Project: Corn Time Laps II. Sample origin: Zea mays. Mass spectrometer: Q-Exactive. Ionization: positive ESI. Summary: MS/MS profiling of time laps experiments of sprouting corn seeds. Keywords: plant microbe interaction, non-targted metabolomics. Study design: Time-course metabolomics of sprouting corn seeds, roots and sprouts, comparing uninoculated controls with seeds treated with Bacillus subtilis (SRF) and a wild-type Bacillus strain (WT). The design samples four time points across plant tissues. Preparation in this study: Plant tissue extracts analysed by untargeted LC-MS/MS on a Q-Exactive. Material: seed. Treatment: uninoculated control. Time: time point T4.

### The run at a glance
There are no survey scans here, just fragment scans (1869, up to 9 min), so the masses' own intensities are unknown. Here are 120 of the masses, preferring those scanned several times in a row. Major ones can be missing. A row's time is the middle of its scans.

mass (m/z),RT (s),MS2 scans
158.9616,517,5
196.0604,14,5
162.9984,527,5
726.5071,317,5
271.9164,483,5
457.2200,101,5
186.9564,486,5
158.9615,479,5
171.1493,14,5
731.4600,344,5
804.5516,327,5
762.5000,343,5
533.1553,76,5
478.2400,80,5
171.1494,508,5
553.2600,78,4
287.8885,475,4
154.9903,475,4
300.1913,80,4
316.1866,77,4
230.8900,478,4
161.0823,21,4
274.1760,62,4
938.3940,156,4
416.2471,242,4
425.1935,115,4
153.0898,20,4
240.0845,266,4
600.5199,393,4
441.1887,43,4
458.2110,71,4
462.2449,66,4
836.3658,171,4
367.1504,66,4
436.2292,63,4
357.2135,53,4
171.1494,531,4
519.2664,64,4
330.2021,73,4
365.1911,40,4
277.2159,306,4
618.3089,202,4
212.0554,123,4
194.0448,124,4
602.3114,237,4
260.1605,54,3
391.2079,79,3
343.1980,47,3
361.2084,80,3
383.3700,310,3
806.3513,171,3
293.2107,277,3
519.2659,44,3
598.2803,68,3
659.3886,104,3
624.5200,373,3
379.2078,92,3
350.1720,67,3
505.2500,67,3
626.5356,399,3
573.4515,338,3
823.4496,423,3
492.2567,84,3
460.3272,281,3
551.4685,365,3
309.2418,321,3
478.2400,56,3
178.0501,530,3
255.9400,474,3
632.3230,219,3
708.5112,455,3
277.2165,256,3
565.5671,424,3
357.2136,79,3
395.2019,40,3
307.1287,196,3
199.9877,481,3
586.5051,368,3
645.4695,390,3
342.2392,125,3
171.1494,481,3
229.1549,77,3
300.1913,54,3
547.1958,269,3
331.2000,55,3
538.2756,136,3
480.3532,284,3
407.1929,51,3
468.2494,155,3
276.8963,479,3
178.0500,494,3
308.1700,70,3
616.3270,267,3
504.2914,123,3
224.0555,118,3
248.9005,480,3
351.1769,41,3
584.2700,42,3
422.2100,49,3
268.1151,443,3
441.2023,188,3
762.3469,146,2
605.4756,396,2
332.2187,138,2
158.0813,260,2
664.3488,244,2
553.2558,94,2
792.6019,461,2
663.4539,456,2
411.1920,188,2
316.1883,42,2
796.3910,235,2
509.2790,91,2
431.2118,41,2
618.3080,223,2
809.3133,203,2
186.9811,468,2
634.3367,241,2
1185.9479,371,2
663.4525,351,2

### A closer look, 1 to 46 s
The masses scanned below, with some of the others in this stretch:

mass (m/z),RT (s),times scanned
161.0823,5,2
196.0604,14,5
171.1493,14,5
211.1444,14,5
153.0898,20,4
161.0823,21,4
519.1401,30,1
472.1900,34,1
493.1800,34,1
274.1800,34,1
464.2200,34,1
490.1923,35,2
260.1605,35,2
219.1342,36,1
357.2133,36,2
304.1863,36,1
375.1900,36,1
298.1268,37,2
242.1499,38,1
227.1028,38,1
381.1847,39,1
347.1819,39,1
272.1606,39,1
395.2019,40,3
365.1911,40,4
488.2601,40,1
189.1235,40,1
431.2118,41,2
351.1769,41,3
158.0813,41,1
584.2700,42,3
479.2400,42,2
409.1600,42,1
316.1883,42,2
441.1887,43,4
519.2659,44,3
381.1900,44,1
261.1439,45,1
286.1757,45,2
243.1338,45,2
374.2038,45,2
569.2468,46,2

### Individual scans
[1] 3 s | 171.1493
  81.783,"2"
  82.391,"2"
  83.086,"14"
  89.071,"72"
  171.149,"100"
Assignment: Likely formula C9H18N2O ([M+H]+, ion C9H19N2O+).
Ranked candidates for C9H18N2O [M+H]+:
2-amino-N-cyclohexylpropanamide, CC(N)C(=O)NC1CCCCC1, p=4%
2-(methylamino)-N-(1-methylcyclopentyl)acetamide, CNCC(=O)NC1(C)CCCC1, p=4%
1-Cyclohexyl-3-ethylurea, CCNC(=O)NC1CCCCC1, p=4%
none of these, p=88%
Assigned peaks:
m/z 171.149 C9H19N2O+ (precursor)
m/z 89.071 C3H9N2O+ (C6H10 lost)
m/z 83.086 C6H11+ (C3H8N2O lost)

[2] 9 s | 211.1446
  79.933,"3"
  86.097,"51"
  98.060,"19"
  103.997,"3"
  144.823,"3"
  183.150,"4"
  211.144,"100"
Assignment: [M+H]+ of C11H18N2O2; a weak lead is Cyclo(proline-leucine), CC(C)CC1NC(=O)C2CCCN2C1=O or something close to it.
Ranked candidates for C11H18N2O2 [M+H]+:
Cyclo(proline-leucine), CC(C)CC1NC(=O)C2CCCN2C1=O, p=42%
none of these, p=58%
Assigned peaks:
m/z 211.144 C11H19N2O2+ (precursor)
m/z 183.150 C10H19N2O+ (CO lost)
m/z 98.060 C5H8NO+
m/z 86.097 C5H12N+

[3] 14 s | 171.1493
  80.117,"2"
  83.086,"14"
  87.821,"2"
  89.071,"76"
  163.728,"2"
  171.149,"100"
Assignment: Likely formula C9H18N2O ([M+H]+, ion C9H19N2O+).
Ranked candidates for C9H18N2O [M+H]+:
2-amino-N-cyclohexylpropanamide, CC(N)C(=O)NC1CCCCC1, p=4%
2-(methylamino)-N-(1-methylcyclopentyl)acetamide, CNCC(=O)NC1(C)CCCC1, p=4%
1-Cyclohexyl-3-ethylurea, CCNC(=O)NC1CCCCC1, p=4%
none of these, p=88%
Assigned peaks:
m/z 171.149 C9H19N2O+ (precursor)
m/z 89.071 C3H9N2O+ (C6H10 lost)
m/z 83.086 C6H11+ (C3H8N2O lost)

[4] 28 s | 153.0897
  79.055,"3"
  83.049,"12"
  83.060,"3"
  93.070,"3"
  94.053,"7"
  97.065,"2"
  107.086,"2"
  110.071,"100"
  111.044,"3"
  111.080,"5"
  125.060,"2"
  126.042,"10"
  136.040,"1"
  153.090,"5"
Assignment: Likely formula C9H12O2 ([M+H]+, ion C9H13O2+).

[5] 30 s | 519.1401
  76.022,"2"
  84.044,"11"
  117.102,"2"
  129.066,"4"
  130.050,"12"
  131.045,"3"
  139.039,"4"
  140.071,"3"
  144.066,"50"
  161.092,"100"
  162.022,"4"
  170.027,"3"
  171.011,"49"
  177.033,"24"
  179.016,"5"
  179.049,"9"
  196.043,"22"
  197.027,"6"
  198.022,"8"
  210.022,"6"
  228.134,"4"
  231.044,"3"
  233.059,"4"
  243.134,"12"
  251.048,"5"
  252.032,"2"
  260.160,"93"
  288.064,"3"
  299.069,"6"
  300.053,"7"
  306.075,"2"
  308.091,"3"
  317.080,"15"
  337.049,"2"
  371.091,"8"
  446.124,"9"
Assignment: Likely formula C19H26N4O11S ([M+H]+, ion C19H27N4O11S+). This scan alone may not settle the call.
Assigned peaks:
m/z 446.124 C17H24N3O9S+ (C2H3NO2 lost)
m/z 371.091 C15H19N2O7S+
m/z 317.080 C12H17N2O6S+
m/z 299.069 C12H15N2O5S+
m/z 260.160 C11H22N3O4+
m/z 243.134 C11H19N2O4+
m/z 210.022 C9H8NO3S+
m/z 198.022 C8H8NO3S+
m/z 197.027 C9H9O3S+
m/z 196.043 C9H10NO2S+
m/z 179.016 C9H7O2S+
m/z 171.011 C7H7O3S+
m/z 162.022 C5H8NO3S+
m/z 161.092 C6H13N2O3+
m/z 144.066 C6H10NO3+
m/z 139.039 C7H7O3+
m/z 130.050 C5H8NO3+
m/z 84.044 C4H6NO+

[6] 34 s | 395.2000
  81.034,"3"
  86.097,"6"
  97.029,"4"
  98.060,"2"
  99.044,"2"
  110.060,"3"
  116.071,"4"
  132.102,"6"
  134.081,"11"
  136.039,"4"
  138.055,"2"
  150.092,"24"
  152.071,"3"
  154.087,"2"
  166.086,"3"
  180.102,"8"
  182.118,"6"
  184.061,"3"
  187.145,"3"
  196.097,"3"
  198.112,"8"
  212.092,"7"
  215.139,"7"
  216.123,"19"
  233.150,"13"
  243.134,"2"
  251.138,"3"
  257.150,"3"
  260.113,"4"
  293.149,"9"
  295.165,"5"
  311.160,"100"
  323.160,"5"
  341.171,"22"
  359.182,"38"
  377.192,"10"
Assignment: Best ion formula, uncertain: C16H31N2O9+. This scan alone may not settle the call.
Assigned peaks:
m/z 377.192 C16H29N2O8+ (H2O lost)
m/z 359.182 C16H27N2O7+ (2 H2O lost)
m/z 341.171 C16H25N2O6+ (3 H2O lost)
m/z 323.160 C16H23N2O5+
m/z 311.160 C15H23N2O5+
m/z 295.165 C15H23N2O4+
m/z 293.149 C15H21N2O4+
m/z 260.113 C11H18NO6+
m/z 233.150 C10H21N2O4+
m/z 216.123 C10H18NO4+
m/z 215.139 C10H19N2O3+
m/z 212.092 C10H14NO4+
m/z 198.112 C10H16NO3+
m/z 182.118 C10H16NO2+
m/z 180.102 C10H14NO2+
m/z 150.092 C9H12NO+
m/z 134.081 C5H12NO3+
m/z 132.102 C6H14NO2+
m/z 86.097 C5H12N+

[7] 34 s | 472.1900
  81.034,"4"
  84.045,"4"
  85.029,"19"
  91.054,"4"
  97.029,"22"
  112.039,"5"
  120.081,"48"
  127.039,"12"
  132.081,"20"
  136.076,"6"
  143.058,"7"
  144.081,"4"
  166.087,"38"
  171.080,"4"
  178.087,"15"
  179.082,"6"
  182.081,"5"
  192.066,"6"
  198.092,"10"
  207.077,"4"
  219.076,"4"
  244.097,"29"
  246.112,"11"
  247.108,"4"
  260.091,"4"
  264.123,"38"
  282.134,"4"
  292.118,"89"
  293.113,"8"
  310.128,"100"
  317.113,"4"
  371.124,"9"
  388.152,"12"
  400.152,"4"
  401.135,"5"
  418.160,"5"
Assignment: Fragments with one fitting formula: 136.076 C8H10NO+, 132.081 C9H10N+, 120.081 C8H10N+, 85.029 C4H5O2+. Possible markers: 120.081 (phenylalanine immonium).

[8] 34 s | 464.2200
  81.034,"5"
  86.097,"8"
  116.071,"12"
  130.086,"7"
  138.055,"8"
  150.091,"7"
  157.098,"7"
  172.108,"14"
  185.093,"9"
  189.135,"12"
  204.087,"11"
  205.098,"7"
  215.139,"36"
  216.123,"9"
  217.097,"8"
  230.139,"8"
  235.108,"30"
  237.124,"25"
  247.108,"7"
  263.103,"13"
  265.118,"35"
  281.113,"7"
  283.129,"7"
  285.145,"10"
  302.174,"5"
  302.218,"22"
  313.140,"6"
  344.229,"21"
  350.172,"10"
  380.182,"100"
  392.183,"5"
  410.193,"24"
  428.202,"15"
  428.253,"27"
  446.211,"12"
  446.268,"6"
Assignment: Mass differences fit H2O to 446.211. Fragments with one fitting formula: 116.071 C5H10NO2+, 86.097 C5H12N+, 81.034 C5H5O+.

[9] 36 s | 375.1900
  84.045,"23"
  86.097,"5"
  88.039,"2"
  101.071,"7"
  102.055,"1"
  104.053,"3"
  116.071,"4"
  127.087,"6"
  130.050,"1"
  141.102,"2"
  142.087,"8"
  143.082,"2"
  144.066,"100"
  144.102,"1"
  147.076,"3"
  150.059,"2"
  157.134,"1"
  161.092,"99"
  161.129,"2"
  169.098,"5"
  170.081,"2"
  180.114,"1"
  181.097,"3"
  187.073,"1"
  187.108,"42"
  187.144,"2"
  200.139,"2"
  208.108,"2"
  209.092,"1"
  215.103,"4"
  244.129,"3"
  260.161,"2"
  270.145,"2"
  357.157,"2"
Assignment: Likely formula C15H26N4O7 ([M+H]+, ion C15H27N4O7+). This scan alone may not settle the call.
Assigned peaks:
m/z 187.108 C8H15N2O3+
m/z 169.098 C8H13N2O2+
m/z 161.092 C6H13N2O3+
m/z 144.066 C6H10NO3+
m/z 142.087 C7H12NO2+
m/z 127.087 C6H11N2O+
m/z 101.071 C4H9N2O+
m/z 86.097 C5H12N+
m/z 84.045 C4H6NO+

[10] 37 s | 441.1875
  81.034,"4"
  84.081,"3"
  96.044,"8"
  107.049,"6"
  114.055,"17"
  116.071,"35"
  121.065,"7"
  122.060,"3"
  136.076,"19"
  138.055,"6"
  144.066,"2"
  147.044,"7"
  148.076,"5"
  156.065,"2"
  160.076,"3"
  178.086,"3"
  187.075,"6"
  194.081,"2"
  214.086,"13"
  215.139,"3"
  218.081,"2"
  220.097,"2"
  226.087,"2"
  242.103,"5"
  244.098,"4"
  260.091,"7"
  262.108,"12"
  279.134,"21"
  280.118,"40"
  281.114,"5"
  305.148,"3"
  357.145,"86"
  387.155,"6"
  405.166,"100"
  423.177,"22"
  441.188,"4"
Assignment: Likely formula C20H28N2O9 ([M+H]+, ion C20H29N2O9+).
Ranked candidates for C20H28N2O9 [M+H]+:
O=C(CNC(Cc1ccc(O)cc1)C(=O)N1CCCC1C(=O)O)C(O)C(O)C(O)CO (in silico), p=9%
O=C(O)C1CCCN1C(=O)C(Cc1ccc(O)cc1)NCC1(O)OC(CO)C(O)C1O (in silico), p=5%
none of these, p=86%
Assigned peaks:
m/z 441.188 C20H29N2O9+ (precursor)
m/z 423.177 C20H27N2O8+ (H2O lost)
m/z 405.166 C20H25N2O7+ (2 H2O lost)
m/z 387.155 C20H23N2O6+ (3 H2O lost)
m/z 357.145 C19H21N2O5+
m/z 281.114 C13H17N2O5+
m/z 280.118 C14H18NO5+
m/z 279.134 C14H19N2O4+
m/z 262.108 C14H16NO4+
m/z 260.091 C14H14NO4+
m/z 244.098 C14H14NO3+
m/z 242.103 C11H16NO5+
m/z 214.086 C13H12NO2+
m/z 187.075 C12H11O2+
m/z 148.076 C9H10NO+
m/z 147.044 C9H7O2+
m/z 138.055 C7H8NO2+
m/z 136.076 C8H10NO+
m/z 121.065 C8H9O+
m/z 116.071 C5H10NO2+
m/z 114.055 C5H8NO2+
m/z 107.049 C7H7O+
m/z 96.044 C5H6NO+
m/z 81.034 C5H5O+

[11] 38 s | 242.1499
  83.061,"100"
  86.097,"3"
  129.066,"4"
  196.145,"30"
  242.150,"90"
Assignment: Likely formula C11H19N3O3 ([M+H]+, ion C11H20N3O3+).
Ranked candidates for C11H19N3O3 [M+H]+:
CCC(C)C(NC(=O)C1CCC(N)=N1)C(=O)O (in silico), p=10%
CC(C)CC(NC(=O)C1CCC(N)=N1)C(=O)O (in silico), p=9%
none of these, p=81%
Assigned peaks:
m/z 242.150 C11H20N3O3+ (precursor)
m/z 196.145 C10H18N3O+ (CH2O2 lost)
m/z 129.066 C5H9N2O2+
m/z 83.061 C4H7N2+

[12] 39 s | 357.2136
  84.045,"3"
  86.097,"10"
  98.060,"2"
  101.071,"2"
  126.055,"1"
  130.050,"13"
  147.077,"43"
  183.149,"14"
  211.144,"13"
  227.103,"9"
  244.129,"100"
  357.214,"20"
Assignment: [M+H]+ of C16H28N4O5; a weak lead is Ile-Pro-Gln, CCC(C)C(N)C(=O)N1CCCC1C(=O)NC(CCC(N)=O)C(=O)O or something close to it.
Ranked candidates for C16H28N4O5 [M+H]+:
Ile-Pro-Gln, CCC(C)C(N)C(=O)N1CCCC1C(=O)NC(CCC(N)=O)C(=O)O, p=38%
Leu-Pro-Gln, CC(C)CC(N)C(=O)N1CCCC1C(=O)NC(CCC(N)=O)C(=O)O, p=20%
none of these, p=42%
Assigned peaks:
m/z 357.214 C16H29N4O5+ (precursor)
m/z 244.129 C10H18N3O4+
m/z 227.103 C10H15N2O4+
m/z 211.144 C11H19N2O2+
m/z 183.149 C10H19N2O+
m/z 147.077 C5H11N2O3+
m/z 130.050 C5H8NO3+
m/z 86.097 C5H12N+

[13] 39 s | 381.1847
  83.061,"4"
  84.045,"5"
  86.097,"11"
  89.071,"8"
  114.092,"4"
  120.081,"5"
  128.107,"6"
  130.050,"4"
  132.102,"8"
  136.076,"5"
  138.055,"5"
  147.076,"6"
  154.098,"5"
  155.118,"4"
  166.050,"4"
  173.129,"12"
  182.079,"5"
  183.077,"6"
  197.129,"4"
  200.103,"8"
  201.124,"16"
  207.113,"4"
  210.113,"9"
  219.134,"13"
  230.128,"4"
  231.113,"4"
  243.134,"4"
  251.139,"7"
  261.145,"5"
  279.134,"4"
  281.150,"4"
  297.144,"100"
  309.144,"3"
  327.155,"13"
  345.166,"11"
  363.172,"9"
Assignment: Likely formula C15H28N2O9 ([M+H]+, ion C15H29N2O9+). This scan alone may not settle the call.
Assigned peaks:
m/z 345.166 C15H25N2O7+ (2 H2O lost)
m/z 327.155 C15H23N2O6+ (3 H2O lost)
m/z 297.144 C14H21N2O5+
m/z 281.150 C14H21N2O4+
m/z 279.134 C14H19N2O4+
m/z 261.145 C11H21N2O5+
m/z 251.139 C13H19N2O3+
m/z 231.113 C13H15N2O2+
m/z 219.134 C9H19N2O4+
m/z 207.113 C11H15N2O2+
m/z 201.124 C9H17N2O3+
m/z 183.077 C8H11N2O3+
m/z 173.129 C8H17N2O2+
m/z 155.118 C8H15N2O+
m/z 147.076 C5H11N2O3+
m/z 138.055 C7H8NO2+
m/z 136.076 C8H10NO+
m/z 132.102 C6H14NO2+
m/z 128.107 C7H14NO+
m/z 120.081 C8H10N+
m/z 114.092 C6H12NO+
m/z 89.071 C3H9N2O+
m/z 86.097 C5H12N+
m/z 84.045 C4H6NO+

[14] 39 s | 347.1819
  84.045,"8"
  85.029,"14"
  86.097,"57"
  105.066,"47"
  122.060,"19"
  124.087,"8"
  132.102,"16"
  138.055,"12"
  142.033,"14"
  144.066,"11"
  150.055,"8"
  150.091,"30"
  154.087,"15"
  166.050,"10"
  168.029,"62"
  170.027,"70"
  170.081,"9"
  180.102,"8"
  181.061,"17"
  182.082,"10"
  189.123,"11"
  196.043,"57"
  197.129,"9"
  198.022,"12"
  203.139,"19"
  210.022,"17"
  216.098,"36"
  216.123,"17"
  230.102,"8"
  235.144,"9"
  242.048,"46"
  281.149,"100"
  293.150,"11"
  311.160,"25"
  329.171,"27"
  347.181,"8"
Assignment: Best ion formula, uncertain: C15H27N2O7+. This ion alone may not settle the call.
Assigned peaks:
m/z 347.181 C15H27N2O7+ (precursor)
m/z 329.171 C15H25N2O6+ (H2O lost)
m/z 311.160 C15H23N2O5+ (2 H2O lost)
m/z 293.150 C15H21N2O4+ (3 H2O lost)
m/z 281.149 C14H21N2O4+
m/z 235.144 C13H19N2O2+
m/z 230.102 C10H16NO5+
m/z 216.123 C10H18NO4+
m/z 203.139 C9H19N2O3+
m/z 197.129 C10H17N2O2+
m/z 189.123 C8H17N2O3+
m/z 182.082 C9H12NO3+
m/z 181.061 C8H9N2O3+
m/z 180.102 C10H14NO2+
m/z 170.081 C8H12NO3+
m/z 168.029 C7H6NO4+
m/z 166.050 C8H8NO3+
m/z 154.087 C8H12NO2+
m/z 150.091 C9H12NO+
m/z 150.055 C8H8NO2+
m/z 144.066 C6H10NO3+
m/z 138.055 C7H8NO2+
m/z 132.102 C6H14NO2+
m/z 122.060 C7H8NO+
m/z 105.066 C3H9N2O2+
m/z 86.097 C5H12N+
m/z 85.029 C4H5O2+
m/z 84.045 C4H6NO+

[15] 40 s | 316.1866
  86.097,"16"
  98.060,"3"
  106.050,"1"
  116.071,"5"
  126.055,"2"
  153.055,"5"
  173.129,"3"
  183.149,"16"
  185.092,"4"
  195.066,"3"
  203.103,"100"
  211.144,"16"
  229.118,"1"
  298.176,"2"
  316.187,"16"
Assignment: [M+H]+ of C14H25N3O5; a weak lead is Ile-Pro-Ser, CCC(C)C(N)C(=O)N1CCCC1C(=O)NC(CO)C(=O)O or something close to it.
Ranked candidates for C14H25N3O5 [M+H]+:
Ile-Pro-Ser, CCC(C)C(N)C(=O)N1CCCC1C(=O)NC(CO)C(=O)O, p=25%
Leu-Pro-Ser, CC(C)CC(N)C(=O)N1CCCC1C(=O)NC(CO)C(=O)O, p=20%
none of these, p=55%
Assigned peaks:
m/z 316.187 C14H26N3O5+ (precursor)
m/z 211.144 C11H19N2O2+
m/z 203.103 C8H15N2O4+
m/z 183.149 C10H19N2O+
m/z 153.055 C8H9O3+
m/z 116.071 C5H10NO2+
m/z 86.097 C5H12N+

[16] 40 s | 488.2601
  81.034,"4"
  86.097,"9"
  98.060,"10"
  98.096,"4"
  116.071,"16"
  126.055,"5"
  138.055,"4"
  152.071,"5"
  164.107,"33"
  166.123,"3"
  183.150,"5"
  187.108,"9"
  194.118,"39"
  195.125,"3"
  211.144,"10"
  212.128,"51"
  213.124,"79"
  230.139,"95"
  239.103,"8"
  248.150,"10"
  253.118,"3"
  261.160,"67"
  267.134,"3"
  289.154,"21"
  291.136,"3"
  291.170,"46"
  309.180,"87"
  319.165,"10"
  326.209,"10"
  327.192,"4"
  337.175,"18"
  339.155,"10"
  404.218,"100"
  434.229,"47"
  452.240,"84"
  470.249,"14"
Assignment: Likely formula C22H37N3O9 ([M+H]+, ion C22H38N3O9+).
Ranked candidates for C22H37N3O9 [M+H]+:
CC(C)CC(NCC(=O)C(O)C(O)C(O)CO)C(=O)N1CCCC1C(=O)N1CCCC1C(=O)O (in silico), p=9%
CCC(C)C(NCC(=O)C(O)C(O)C(O)CO)C(=O)N1CCCC1C(=O)N1CCCC1C(=O)O (in silico), p=5%
none of these, p=86%
Assigned peaks:
m/z 470.249 C22H36N3O8+ (H2O lost)
m/z 452.240 C22H34N3O7+ (2 H2O lost)
m/z 434.229 C22H32N3O6+ (3 H2O lost)
m/z 404.218 C21H30N3O5+
m/z 339.155 C16H23N2O6+
m/z 337.175 C17H25N2O5+
m/z 326.209 C16H28N3O4+
m/z 309.180 C16H25N2O4+
m/z 291.170 C16H23N2O3+
m/z 261.160 C15H21N2O2+
m/z 248.150 C11H22NO5+
m/z 239.103 C11H15N2O4+
m/z 230.139 C11H20NO4+
m/z 213.124 C10H17N2O3+
m/z 212.128 C11H18NO3+
m/z 211.144 C11H19N2O2+
m/z 194.118 C11H16NO2+
m/z 187.108 C8H15N2O3+
m/z 183.150 C10H19N2O+
m/z 164.107 C10H14NO+
m/z 152.071 C8H10NO2+
m/z 126.055 C6H8NO2+
m/z 116.071 C5H10NO2+
m/z 98.060 C5H8NO+
m/z 86.097 C5H12N+

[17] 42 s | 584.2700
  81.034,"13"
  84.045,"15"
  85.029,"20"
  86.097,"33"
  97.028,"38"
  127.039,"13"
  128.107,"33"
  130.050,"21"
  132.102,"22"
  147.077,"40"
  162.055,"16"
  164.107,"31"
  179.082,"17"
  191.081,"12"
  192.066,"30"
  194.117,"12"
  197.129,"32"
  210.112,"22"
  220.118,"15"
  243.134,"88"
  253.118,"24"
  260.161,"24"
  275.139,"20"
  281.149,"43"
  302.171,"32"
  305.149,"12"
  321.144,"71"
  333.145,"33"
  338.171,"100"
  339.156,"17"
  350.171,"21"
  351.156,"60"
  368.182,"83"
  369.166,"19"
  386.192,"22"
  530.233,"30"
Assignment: Fragments with one fitting formula: 147.077 C5H11N2O3+, 130.050 C5H8NO3+, 86.097 C5H12N+, 85.029 C4H5O2+, 84.045 C4H6NO+. Possible markers: 86.097 (leucine or isoleucine immonium), 84.045 (glutamate or glutamine fragment).

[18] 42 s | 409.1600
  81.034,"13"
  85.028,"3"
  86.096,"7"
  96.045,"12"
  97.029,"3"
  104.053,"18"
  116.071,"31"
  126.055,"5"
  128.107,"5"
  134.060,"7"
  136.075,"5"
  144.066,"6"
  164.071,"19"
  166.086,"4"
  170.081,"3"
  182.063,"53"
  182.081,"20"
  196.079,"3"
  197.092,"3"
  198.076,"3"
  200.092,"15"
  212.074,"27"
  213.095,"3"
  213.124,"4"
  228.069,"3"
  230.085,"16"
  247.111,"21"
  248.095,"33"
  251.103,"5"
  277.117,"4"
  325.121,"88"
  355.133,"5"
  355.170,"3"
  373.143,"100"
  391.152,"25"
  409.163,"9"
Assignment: Fragments with one fitting formula: 144.066 C6H10NO3+, 116.071 C5H10NO2+, 86.096 C5H12N+, 81.034 C5H5O+.

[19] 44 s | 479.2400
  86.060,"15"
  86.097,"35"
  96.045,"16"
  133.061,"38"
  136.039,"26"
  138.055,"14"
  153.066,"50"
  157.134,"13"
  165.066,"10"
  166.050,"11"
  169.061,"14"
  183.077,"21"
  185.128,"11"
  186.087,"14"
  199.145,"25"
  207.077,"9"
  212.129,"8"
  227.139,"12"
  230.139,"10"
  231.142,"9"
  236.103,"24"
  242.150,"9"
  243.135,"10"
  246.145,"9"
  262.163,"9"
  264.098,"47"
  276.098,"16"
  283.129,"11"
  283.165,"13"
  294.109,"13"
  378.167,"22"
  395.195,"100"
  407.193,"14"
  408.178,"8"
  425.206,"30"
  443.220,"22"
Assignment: Formula candidates: C24H35N2O8+, score 0.08. Mass differences fit 2 H2O to 443.220. Fragments with one fitting formula: 157.134 C8H17N2O+, 86.097 C5H12N+, 86.060 C4H8NO+. Possible markers: 86.097 (leucine or isoleucine immonium).

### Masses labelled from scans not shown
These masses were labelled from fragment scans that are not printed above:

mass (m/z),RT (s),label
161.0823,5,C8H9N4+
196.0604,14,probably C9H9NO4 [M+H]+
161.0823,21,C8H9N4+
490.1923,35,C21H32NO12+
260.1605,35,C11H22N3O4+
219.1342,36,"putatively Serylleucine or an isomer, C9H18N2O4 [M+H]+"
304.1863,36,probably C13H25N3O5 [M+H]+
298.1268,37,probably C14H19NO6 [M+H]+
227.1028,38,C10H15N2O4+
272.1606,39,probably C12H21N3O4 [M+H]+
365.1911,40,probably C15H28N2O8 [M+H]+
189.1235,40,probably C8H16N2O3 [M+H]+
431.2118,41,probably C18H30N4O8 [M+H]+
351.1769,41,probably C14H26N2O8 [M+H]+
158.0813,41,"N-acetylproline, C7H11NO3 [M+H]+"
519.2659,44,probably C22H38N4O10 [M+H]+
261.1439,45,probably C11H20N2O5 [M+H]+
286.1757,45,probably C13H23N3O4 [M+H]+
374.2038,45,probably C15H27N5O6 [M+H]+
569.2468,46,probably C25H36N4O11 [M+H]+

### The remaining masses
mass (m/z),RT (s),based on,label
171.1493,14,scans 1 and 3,probably C9H18N2O [M+H]+
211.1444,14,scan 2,"tentatively Cyclo(proline-leucine) or an isomer, C11H18N2O2 [M+H]+"
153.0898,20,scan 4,probably C9H12O2 [M+H]+
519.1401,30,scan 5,probably C19H26N4O11S [M+H]+
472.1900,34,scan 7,unknown
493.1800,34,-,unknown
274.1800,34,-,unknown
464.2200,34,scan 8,unknown
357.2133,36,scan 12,"tentatively Ile-Pro-Gln or an isomer, C16H28N4O5 [M+H]+"
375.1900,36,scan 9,probably C15H26N4O7 [M+H]+
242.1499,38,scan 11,probably C11H19N3O3 [M+H]+
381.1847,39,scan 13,probably C15H28N2O9 [M+H]+
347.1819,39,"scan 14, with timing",probably [M+H-H2O]+ of the molecule that gives 365.1911 (C15H28N2O8)
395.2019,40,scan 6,tentatively C16H31N2O9+
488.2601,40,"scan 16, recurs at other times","probably C22H37N3O9 [M+H]+ (perhaps background, or a peak's tail)"
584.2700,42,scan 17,unknown
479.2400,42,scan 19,unknown
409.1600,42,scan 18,unknown
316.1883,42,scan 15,"tentatively Ile-Pro-Ser or an isomer, C14H25N3O5 [M+H]+"
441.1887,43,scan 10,probably C20H28N2O9 [M+H]+
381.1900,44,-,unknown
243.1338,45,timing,probably [M+H-H2O]+ of the molecule that gives 261.1439 (C11H20N2O5)

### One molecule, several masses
- At 40 s, 2 masses probably come from one molecule, C15H28N2O8: 365.1911 [M+H]+ and 347.1819 [M+H-H2O]+.
- At 45 s, 2 masses probably come from one molecule, C11H20N2O5: 261.1439 [M+H]+ and 243.1338 [M+H-H2O]+.